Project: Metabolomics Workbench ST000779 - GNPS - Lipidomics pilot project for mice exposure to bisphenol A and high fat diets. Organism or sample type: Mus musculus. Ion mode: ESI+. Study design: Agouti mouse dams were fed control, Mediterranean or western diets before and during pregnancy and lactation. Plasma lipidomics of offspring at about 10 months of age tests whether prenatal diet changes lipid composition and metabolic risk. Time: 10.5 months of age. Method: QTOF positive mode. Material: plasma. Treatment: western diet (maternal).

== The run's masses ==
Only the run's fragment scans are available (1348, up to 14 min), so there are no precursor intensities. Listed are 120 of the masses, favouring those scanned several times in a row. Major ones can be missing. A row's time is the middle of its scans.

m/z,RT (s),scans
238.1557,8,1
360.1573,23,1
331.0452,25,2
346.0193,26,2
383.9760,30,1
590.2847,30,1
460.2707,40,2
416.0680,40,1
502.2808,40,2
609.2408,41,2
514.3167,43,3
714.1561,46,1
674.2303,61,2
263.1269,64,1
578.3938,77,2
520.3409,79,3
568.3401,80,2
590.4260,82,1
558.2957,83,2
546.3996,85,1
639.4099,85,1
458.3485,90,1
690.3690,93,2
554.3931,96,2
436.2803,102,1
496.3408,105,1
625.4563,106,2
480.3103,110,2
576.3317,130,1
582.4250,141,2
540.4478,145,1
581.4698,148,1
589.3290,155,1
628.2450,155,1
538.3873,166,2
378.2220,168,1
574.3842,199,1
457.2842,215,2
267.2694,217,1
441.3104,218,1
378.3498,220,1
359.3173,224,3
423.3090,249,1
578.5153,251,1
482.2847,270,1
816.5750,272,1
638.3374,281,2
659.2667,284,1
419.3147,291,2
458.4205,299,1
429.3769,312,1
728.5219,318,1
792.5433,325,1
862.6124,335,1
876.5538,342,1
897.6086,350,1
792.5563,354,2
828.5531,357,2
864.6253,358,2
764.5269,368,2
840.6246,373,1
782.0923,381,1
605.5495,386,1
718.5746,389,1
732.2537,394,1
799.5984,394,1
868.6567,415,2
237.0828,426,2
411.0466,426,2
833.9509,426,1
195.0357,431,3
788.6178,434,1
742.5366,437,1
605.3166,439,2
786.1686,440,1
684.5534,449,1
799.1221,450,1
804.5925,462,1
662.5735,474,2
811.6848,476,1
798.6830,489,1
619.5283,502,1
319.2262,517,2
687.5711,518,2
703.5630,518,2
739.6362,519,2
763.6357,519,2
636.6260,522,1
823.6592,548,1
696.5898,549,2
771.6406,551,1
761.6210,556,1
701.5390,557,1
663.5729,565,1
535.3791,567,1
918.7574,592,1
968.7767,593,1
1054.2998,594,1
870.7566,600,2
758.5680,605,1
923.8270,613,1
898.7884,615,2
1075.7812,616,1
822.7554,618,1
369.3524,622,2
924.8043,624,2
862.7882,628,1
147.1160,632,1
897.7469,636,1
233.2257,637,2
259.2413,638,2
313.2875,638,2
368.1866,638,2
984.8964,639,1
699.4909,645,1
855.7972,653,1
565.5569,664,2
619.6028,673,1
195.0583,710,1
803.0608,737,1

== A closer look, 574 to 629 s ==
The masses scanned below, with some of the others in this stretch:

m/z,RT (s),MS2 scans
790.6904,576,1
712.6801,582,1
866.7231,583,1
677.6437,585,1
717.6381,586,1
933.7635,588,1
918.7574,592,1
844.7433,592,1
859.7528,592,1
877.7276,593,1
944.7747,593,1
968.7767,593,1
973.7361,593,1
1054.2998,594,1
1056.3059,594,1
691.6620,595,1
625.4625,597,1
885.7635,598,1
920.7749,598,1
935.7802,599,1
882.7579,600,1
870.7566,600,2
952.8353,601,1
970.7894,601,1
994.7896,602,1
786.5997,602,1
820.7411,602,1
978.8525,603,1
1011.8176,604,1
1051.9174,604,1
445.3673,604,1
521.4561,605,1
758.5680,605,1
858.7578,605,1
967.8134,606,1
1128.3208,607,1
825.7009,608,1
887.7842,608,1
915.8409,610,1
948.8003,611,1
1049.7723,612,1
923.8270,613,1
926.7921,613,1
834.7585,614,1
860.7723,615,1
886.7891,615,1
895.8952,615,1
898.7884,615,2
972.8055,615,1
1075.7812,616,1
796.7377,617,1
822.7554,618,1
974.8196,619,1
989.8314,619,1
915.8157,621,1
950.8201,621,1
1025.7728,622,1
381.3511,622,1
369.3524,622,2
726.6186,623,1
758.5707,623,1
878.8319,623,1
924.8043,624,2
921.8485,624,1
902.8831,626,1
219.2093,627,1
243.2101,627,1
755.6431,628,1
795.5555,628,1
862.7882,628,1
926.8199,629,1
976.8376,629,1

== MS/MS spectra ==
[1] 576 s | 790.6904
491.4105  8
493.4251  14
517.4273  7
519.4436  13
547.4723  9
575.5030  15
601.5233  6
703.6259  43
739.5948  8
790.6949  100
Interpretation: Lipid: TG 46:3 (C49H88O6, [M+NH4]+).
Annotated peaks: m/z 790.6949 C49H92NO6+ (precursor); m/z 703.6259 C45H83O5+ (C4H9NO lost); m/z 601.5233 C39H69O4+; m/z 575.5030 C37H67O4+; m/z 547.4723 C35H63O4+; m/z 519.4436 C33H59O4+; m/z 517.4273 C33H57O4+; m/z 493.4251 C31H57O4+; m/z 491.4105 C31H55O4+

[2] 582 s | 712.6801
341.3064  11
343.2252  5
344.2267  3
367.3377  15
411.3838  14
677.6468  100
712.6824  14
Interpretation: Likely formula C44H86O5 ([M+NH4]+, ion C44H90NO5+).
Annotated peaks: m/z 712.6824 C44H90NO5+ (precursor); m/z 677.6468 C44H85O4+ (H2O + NH3 lost); m/z 411.3838 C26H51O3+; m/z 367.3377 C27H43+; m/z 341.3064 C21H41O3+

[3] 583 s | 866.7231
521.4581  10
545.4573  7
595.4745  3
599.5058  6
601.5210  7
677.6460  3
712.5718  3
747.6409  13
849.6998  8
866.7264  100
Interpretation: Ion formula probably C55H96NO6+.
Annotated peaks: m/z 866.7264 C55H96NO6+ (precursor); m/z 849.6998 C55H93O6+ (NH3 lost); m/z 747.6409 C46H85NO6+•; m/z 677.6460 C44H85O4+; m/z 601.5210 C39H69O4+; m/z 599.5058 C39H67O4+; m/z 595.4745 C39H63O4+; m/z 545.4573 C35H61O4+; m/z 521.4581 C33H61O4+

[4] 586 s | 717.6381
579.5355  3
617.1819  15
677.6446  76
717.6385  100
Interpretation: Elutes with scan 2, and the two masses fit one molecule, C44H86O5, as [M+NH4]+ there and [M+Na]+ here. That would make the ion C44H86NaO5+.

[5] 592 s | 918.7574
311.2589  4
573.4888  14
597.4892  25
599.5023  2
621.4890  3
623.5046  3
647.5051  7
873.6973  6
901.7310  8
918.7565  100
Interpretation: [M+NH4]+ of TG 56:9, C59H96O6 (rule-based lipid annotation). Only the total of carbons and double bonds is known.
Annotated peaks: m/z 918.7565 C59H100NO6+ (precursor); m/z 901.7310 C59H97O6+ (NH3 lost); m/z 873.6973 C57H93O6+ (C2H7N lost); m/z 647.5051 C43H67O4+; m/z 623.5046 C41H67O4+; m/z 621.4890 C41H65O4+; m/z 597.4892 C39H65O4+; m/z 573.4888 C37H65O4+; m/z 311.2589 C19H35O3+

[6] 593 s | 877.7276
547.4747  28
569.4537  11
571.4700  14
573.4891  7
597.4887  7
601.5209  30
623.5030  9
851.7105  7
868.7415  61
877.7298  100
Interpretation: Ion formula probably C55H98NaO6+.
Annotated peaks: m/z 877.7298 C55H98NaO6+ (precursor); m/z 851.7105 C53H96NaO6+ (C2H2 lost); m/z 571.4700 C35H64NaO4+; m/z 569.4537 C35H62NaO4+

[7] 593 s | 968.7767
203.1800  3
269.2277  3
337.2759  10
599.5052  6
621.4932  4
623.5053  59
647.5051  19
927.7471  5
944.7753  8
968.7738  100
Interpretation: Lipid: TG 60:12 (C63H98O6, [M+NH4]+).
Annotated peaks: m/z 968.7738 C63H102NO6+ (precursor); m/z 927.7471 C61H99O6+ (C2H3N lost); m/z 647.5051 C43H67O4+; m/z 623.5053 C41H67O4+; m/z 599.5052 C39H67O4+; m/z 337.2759 C21H37O3+; m/z 269.2277 C20H29+; m/z 203.1800 C15H23+

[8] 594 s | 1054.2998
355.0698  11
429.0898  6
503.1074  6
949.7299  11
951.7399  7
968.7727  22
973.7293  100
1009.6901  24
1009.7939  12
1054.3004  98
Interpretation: Reads as siloxane background ion.

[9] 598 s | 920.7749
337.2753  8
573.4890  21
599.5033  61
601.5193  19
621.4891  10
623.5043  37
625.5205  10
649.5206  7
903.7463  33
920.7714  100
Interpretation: triacylglycerol; TG 56:8; C59H98O6; [M+NH4]+. Sum composition; the individual chains are not resolved.
Annotated peaks: m/z 920.7714 C59H102NO6+ (precursor); m/z 903.7463 C59H99O6+ (NH3 lost); m/z 649.5206 C43H69O4+; m/z 625.5205 C41H69O4+; m/z 623.5043 C41H67O4+; m/z 621.4891 C41H65O4+; m/z 601.5193 C39H69O4+; m/z 599.5033 C39H67O4+; m/z 573.4890 C37H65O4+; m/z 337.2753 C21H37O3+

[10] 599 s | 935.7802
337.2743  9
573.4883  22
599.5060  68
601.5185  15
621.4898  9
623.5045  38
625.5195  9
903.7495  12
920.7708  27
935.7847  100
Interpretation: Composition C59H103N2O6+; not identified further. This ion alone may not settle the call.
Annotated peaks: m/z 935.7847 C59H103N2O6+ (precursor); m/z 599.5060 C39H67O4+; m/z 337.2743 C21H37O3+

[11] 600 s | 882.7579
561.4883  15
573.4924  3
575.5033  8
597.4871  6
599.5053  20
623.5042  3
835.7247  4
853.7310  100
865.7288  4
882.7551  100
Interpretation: Likely formula C56H96O6 ([M+NH4]+, ion C56H100NO6+).
Annotated peaks: m/z 882.7551 C56H100NO6+ (precursor); m/z 865.7288 C56H97O6+ (NH3 lost); m/z 853.7310 C55H97O6+ (CH3N lost); m/z 835.7247 C55H95O5+ (CH5NO lost); m/z 599.5053 C39H67O4+; m/z 597.4871 C39H65O4+; m/z 575.5033 C37H67O4+; m/z 561.4883 C36H65O4+

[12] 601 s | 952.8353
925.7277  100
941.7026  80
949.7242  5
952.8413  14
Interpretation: Ion formula probably C61H110NO6+.

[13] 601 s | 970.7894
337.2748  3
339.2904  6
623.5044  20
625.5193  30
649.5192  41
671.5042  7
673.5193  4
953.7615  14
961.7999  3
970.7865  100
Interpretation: Lipid: TG 60:11 (C63H100O6, [M+NH4]+). Only the total of carbons and double bonds is known.
Annotated peaks: m/z 970.7865 C63H104NO6+ (precursor); m/z 953.7615 C63H101O6+ (NH3 lost); m/z 673.5193 C45H69O4+; m/z 671.5042 C45H67O4+; m/z 649.5192 C43H69O4+; m/z 625.5193 C41H69O4+; m/z 623.5044 C41H67O4+; m/z 339.2904 C21H39O3+; m/z 337.2748 C21H37O3+

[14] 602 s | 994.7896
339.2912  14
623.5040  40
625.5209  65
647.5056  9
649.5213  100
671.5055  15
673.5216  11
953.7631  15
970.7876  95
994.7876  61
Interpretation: Composition C65H104NO6+; not identified further.
Annotated peaks: m/z 994.7876 C65H104NO6+ (precursor); m/z 953.7631 C63H101O6+ (C2H3N lost); m/z 673.5216 C45H69O4+; m/z 671.5055 C45H67O4+; m/z 649.5213 C43H69O4+; m/z 647.5056 C43H67O4+; m/z 625.5209 C41H69O4+; m/z 623.5040 C41H67O4+; m/z 339.2912 C21H39O3+

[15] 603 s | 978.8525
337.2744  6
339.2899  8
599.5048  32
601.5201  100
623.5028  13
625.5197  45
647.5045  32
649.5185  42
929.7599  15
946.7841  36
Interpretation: Likely formula C63H108O6 ([M+NH4]+, ion C63H112NO6+). Likely class: Glycerolipids.
Annotated peaks: m/z 649.5185 C43H69O4+; m/z 625.5197 C41H69O4+; m/z 623.5028 C41H67O4+; m/z 601.5201 C39H69O4+; m/z 599.5048 C39H67O4+; m/z 339.2899 C21H39O3+; m/z 337.2744 C21H37O3+

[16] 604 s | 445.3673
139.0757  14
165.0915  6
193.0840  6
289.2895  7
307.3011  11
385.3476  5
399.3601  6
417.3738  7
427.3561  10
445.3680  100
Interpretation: Composition C29H49O3+; not identified further.
Annotated peaks: m/z 445.3680 C29H49O3+ (precursor); m/z 417.3738 C28H49O2+ (CO lost); m/z 385.3476 C27H45O+ (C2H4O2 lost); m/z 307.3011 C21H39O+; m/z 289.2895 C21H37+; m/z 165.0915 C10H13O2+; m/z 139.0757 C8H11O2+

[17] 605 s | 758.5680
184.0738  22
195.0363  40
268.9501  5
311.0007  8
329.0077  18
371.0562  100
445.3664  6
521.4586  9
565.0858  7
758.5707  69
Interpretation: Composition C42H81NO8P+; not identified further.

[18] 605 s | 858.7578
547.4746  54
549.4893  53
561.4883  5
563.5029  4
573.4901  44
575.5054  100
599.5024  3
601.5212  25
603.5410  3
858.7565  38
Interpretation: triacylglycerol; TG 51:4; C54H96O6; [M+NH4]+. Only the total of carbons and double bonds is known.
Annotated peaks: m/z 858.7565 C54H100NO6+ (precursor); m/z 601.5212 C39H69O4+; m/z 575.5054 C37H67O4+; m/z 573.4901 C37H65O4+; m/z 561.4883 C36H65O4+; m/z 549.4893 C35H65O4+; m/z 547.4746 C35H63O4+

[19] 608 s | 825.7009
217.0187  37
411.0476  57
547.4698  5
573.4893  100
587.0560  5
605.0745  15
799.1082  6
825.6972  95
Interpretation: Ion formula probably C51H94NaO6+. This ion alone may not settle the call.

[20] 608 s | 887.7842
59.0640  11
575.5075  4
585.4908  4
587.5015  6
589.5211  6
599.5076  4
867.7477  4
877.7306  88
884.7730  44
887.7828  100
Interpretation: Ion formula probably C55H103N2O6+. This ion alone may not settle the call. Some main peaks are unassigned, so the spectrum may be mixed.

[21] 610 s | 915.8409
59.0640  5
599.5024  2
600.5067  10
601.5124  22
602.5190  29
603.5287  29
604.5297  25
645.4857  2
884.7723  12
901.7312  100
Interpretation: Ion formula probably C59H111O6+. Some main peaks are unassigned, so the spectrum may be mixed.

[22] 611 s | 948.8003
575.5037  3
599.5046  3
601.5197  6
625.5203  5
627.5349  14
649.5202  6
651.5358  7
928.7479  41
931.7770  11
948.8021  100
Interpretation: Composition C61H106NO6+; not identified further.
Annotated peaks: m/z 948.8021 C61H106NO6+ (precursor); m/z 931.7770 C61H103O6+ (NH3 lost); m/z 651.5358 C43H71O4+; m/z 649.5202 C43H69O4+; m/z 627.5349 C41H71O4+; m/z 625.5203 C41H69O4+; m/z 601.5197 C39H69O4+; m/z 599.5046 C39H67O4+; m/z 575.5037 C37H67O4+

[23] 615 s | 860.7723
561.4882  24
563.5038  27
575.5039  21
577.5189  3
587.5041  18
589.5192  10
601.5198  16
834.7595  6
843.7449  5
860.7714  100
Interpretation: Composition C54H102NO6+; not identified further.
Annotated peaks: m/z 860.7714 C54H102NO6+ (precursor); m/z 843.7449 C54H99O6+ (NH3 lost); m/z 834.7595 C52H100NO6+ (C2H2 lost); m/z 601.5198 C39H69O4+; m/z 589.5192 C38H69O4+; m/z 587.5041 C38H67O4+; m/z 577.5189 C37H69O4+; m/z 575.5039 C37H67O4+; m/z 563.5038 C36H67O4+; m/z 561.4882 C36H65O4+

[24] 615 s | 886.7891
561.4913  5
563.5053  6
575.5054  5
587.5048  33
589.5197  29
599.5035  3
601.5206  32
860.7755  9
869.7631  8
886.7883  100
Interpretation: Composition C56H104NO6+; not identified further.
Annotated peaks: m/z 886.7883 C56H104NO6+ (precursor); m/z 869.7631 C56H101O6+ (NH3 lost); m/z 860.7755 C54H102NO6+ (C2H2 lost); m/z 601.5206 C39H69O4+; m/z 599.5035 C39H67O4+; m/z 589.5197 C38H69O4+; m/z 587.5048 C38H67O4+; m/z 575.5054 C37H67O4+; m/z 563.5053 C36H67O4+; m/z 561.4913 C36H65O4+

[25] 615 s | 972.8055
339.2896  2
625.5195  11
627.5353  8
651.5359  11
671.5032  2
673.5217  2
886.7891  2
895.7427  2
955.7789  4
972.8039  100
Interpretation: Composition C63H106NO6+; not identified further. Likely class: Glycerolipids.
Annotated peaks: m/z 972.8039 C63H106NO6+ (precursor); m/z 955.7789 C63H103O6+ (NH3 lost); m/z 895.7427 C60H97NO4+•; m/z 673.5217 C45H69O4+; m/z 671.5032 C45H67O4+; m/z 651.5359 C43H71O4+; m/z 627.5353 C41H71O4+; m/z 625.5195 C41H69O4+; m/z 339.2896 C21H39O3+

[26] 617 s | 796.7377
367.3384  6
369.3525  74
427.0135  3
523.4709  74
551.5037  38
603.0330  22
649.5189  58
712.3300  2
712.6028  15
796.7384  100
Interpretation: Lipid: TG 46:0 (C49H94O6, [M+NH4]+). Only the total of carbons and double bonds is known.
Annotated peaks: m/z 796.7384 C49H98NO6+ (precursor); m/z 551.5037 C35H67O4+; m/z 369.3525 C27H45+; m/z 367.3384 C27H43+

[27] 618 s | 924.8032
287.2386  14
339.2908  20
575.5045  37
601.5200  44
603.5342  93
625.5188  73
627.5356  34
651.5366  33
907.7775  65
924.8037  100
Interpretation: Level 3: TG 56:6 | C59H102O6 | [M+NH4]+.
Annotated peaks: m/z 924.8037 C59H106NO6+ (precursor); m/z 907.7775 C59H103O6+ (NH3 lost); m/z 651.5366 C43H71O4+; m/z 627.5356 C41H71O4+; m/z 625.5188 C41H69O4+; m/z 603.5342 C39H71O4+; m/z 601.5200 C39H69O4+; m/z 575.5045 C37H67O4+; m/z 339.2908 C21H39O3+; m/z 287.2386 C20H31O+

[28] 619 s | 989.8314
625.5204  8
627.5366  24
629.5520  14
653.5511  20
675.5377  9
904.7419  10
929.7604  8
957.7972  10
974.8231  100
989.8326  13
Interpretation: Ion formula probably C63H109N2O6+. This ion alone may not settle the call.

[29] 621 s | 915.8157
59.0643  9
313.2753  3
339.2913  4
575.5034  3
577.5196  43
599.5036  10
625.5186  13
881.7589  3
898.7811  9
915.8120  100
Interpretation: Composition C57H107N2O6+; not identified further. This ion alone may not settle the call.
Annotated peaks: m/z 915.8120 C57H107N2O6+ (precursor); m/z 625.5186 C36H69N2O6+; m/z 339.2913 C21H39O3+; m/z 313.2753 C19H37O3+

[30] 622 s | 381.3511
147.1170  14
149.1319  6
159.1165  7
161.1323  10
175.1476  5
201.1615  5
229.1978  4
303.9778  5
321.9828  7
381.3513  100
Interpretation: Ion formula probably C28H45+.

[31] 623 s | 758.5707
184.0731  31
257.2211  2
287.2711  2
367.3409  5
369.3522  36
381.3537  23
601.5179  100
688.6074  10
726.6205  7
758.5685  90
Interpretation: Likely formula C42H80NO8P ([M+H]+, ion C42H81NO8P+).

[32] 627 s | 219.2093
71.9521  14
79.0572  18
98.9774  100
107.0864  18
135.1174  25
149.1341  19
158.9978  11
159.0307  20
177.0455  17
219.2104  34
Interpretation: Fragments with one fitting formula: 135.1174 C10H15+. No formula scored well. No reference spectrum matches.

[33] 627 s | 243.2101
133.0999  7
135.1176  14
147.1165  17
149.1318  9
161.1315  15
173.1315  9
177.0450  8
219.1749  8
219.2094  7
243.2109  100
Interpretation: Composition C18H27+; not identified further. A better scan would help confirm this.

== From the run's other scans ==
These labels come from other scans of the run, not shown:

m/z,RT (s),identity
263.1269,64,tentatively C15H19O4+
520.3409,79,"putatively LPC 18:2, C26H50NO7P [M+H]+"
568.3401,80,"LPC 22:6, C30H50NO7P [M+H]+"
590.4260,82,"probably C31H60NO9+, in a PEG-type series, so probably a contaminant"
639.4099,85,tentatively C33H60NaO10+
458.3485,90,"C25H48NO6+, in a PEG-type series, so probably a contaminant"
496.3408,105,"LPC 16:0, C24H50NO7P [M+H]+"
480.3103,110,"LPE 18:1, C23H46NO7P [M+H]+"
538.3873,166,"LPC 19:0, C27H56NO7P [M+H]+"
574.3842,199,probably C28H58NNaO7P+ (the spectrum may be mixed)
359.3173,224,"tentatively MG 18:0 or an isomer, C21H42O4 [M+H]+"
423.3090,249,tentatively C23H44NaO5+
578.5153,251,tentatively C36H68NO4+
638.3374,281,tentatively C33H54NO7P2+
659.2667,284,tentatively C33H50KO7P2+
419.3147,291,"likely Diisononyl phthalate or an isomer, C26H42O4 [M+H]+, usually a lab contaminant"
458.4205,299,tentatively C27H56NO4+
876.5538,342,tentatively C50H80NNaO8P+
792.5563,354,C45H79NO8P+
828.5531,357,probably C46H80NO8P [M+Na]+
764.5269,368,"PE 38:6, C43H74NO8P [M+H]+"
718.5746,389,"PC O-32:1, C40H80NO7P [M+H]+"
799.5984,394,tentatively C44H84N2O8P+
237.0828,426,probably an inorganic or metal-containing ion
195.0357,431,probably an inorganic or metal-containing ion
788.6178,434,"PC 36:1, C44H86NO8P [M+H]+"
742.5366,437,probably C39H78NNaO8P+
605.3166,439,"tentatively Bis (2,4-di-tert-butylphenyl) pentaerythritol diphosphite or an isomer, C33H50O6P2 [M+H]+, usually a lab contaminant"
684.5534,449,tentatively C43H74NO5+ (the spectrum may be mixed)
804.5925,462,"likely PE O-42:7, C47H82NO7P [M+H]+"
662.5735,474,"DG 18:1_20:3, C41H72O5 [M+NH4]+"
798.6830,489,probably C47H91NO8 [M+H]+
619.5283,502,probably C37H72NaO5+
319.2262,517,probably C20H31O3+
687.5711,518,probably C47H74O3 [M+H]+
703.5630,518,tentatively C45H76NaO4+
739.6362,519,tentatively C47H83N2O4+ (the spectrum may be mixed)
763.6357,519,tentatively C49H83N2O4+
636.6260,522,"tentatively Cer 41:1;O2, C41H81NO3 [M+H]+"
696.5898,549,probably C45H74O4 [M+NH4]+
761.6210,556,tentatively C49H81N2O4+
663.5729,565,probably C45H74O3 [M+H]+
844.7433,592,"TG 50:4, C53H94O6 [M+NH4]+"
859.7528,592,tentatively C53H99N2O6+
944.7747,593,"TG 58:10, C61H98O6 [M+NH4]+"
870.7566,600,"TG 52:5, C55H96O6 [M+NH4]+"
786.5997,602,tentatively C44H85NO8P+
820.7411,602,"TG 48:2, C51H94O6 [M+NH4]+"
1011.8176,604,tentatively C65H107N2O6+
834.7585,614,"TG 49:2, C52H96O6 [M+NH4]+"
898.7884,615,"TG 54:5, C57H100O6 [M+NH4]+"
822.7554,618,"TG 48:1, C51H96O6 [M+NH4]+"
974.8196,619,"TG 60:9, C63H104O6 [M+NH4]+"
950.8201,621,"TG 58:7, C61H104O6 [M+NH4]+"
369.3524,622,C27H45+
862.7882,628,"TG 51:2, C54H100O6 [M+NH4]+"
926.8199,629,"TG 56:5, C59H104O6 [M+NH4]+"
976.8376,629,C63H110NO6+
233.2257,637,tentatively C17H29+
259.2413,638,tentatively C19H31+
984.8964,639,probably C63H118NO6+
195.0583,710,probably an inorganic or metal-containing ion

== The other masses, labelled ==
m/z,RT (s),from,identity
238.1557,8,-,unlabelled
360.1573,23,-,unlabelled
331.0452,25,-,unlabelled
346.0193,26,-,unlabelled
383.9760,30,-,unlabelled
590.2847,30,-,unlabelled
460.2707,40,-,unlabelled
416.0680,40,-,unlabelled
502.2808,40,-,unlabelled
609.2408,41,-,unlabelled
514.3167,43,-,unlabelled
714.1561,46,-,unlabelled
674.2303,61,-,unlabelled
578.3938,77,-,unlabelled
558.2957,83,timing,probably [M+K]+ of the molecule that gives 520.3409 (putatively LPC 18:2)
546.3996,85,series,"probably a PEG-type polymer or detergent, in a series 44.026 Da apart in neutral mass"
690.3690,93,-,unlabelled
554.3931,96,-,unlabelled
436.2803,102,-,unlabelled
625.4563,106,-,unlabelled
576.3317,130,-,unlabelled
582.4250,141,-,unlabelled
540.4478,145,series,"probably a PEG-type polymer or detergent, in a series 44.026 Da apart in neutral mass"
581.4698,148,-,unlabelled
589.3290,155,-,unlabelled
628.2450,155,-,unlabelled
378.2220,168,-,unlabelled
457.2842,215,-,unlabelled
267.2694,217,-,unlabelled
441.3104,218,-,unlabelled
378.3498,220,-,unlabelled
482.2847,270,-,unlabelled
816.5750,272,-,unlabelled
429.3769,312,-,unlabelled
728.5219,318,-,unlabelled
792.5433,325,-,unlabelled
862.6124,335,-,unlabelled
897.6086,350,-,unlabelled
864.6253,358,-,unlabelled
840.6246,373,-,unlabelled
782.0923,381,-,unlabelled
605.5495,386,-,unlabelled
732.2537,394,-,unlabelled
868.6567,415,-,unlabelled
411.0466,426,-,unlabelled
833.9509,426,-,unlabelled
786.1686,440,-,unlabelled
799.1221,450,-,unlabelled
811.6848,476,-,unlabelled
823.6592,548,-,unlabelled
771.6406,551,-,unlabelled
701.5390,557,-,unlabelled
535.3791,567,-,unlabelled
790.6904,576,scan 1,"TG 46:3, C49H88O6 [M+NH4]+"
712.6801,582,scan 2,probably C44H86O5 [M+NH4]+
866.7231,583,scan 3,tentatively C55H96NO6+
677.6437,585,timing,probably [M+H-H2O]+ of the molecule that gives 712.6801 (C44H86O5)
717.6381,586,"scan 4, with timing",probably [M+Na]+ of the molecule that gives 712.6801 (C44H86O5)
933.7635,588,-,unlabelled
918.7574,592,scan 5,"TG 56:9, C59H96O6 [M+NH4]+"
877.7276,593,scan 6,tentatively C55H98NaO6+
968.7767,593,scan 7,"TG 60:12, C63H98O6 [M+NH4]+"
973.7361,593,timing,probably [M+Na]+ of the molecule that gives 968.7767 (TG 60:12)
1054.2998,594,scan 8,probably a siloxane background ion
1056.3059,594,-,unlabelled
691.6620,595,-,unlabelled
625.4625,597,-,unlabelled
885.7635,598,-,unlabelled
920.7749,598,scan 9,"TG 56:8, C59H98O6 [M+NH4]+"
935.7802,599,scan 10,probably C59H103N2O6+
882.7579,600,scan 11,probably C56H96O6 [M+NH4]+
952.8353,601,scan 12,tentatively C61H110NO6+
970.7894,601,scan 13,"TG 60:11, C63H100O6 [M+NH4]+"
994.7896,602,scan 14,C65H104NO6+
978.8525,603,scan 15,probably C63H108O6 [M+NH4]+
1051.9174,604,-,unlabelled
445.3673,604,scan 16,C29H49O3+
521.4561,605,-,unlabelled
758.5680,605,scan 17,probably C42H81NO8P+
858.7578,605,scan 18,"TG 51:4, C54H96O6 [M+NH4]+"
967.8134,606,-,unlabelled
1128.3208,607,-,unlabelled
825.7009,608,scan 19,tentatively C51H94NaO6+
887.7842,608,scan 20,tentatively C55H103N2O6+ (the spectrum may be mixed)
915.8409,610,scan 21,tentatively C59H111O6+ (the spectrum may be mixed)
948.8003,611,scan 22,C61H106NO6+
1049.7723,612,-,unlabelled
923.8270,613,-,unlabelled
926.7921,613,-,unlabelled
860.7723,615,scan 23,C54H102NO6+
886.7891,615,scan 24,C56H104NO6+
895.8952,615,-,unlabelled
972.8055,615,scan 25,C63H106NO6+
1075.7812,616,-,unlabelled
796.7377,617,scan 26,"TG 46:0, C49H94O6 [M+NH4]+"
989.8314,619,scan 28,tentatively C63H109N2O6+
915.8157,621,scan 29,probably C57H107N2O6+
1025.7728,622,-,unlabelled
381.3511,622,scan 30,tentatively C28H45+
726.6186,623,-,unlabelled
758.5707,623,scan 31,probably C42H80NO8P [M+H]+
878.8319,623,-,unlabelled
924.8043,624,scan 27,"TG 56:6, C59H102O6 [M+NH4]+"
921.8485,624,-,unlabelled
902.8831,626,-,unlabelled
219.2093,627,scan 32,unlabelled
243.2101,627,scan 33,probably C18H27+
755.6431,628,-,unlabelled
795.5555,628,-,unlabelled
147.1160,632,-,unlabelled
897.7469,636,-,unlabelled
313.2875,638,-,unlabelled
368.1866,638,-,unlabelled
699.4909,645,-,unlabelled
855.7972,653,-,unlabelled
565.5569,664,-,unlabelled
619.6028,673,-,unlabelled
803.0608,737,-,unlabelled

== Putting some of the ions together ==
- At 79 s, 2 masses probably come from one molecule, putatively LPC 18:2 (C26H50NO7P): 520.3409 [M+H]+ and 558.2957 [M+K]+.
- At 582 s, 3 masses probably come from one molecule, C44H86O5: 712.6801 [M+NH4]+, 717.6381 [M+Na]+ and 677.6437 [M+H-H2O]+.
- At 593 s, 2 masses probably come from one molecule, TG 60:12 (C63H98O6): 968.7767 [M+NH4]+ and 973.7361 [M+Na]+.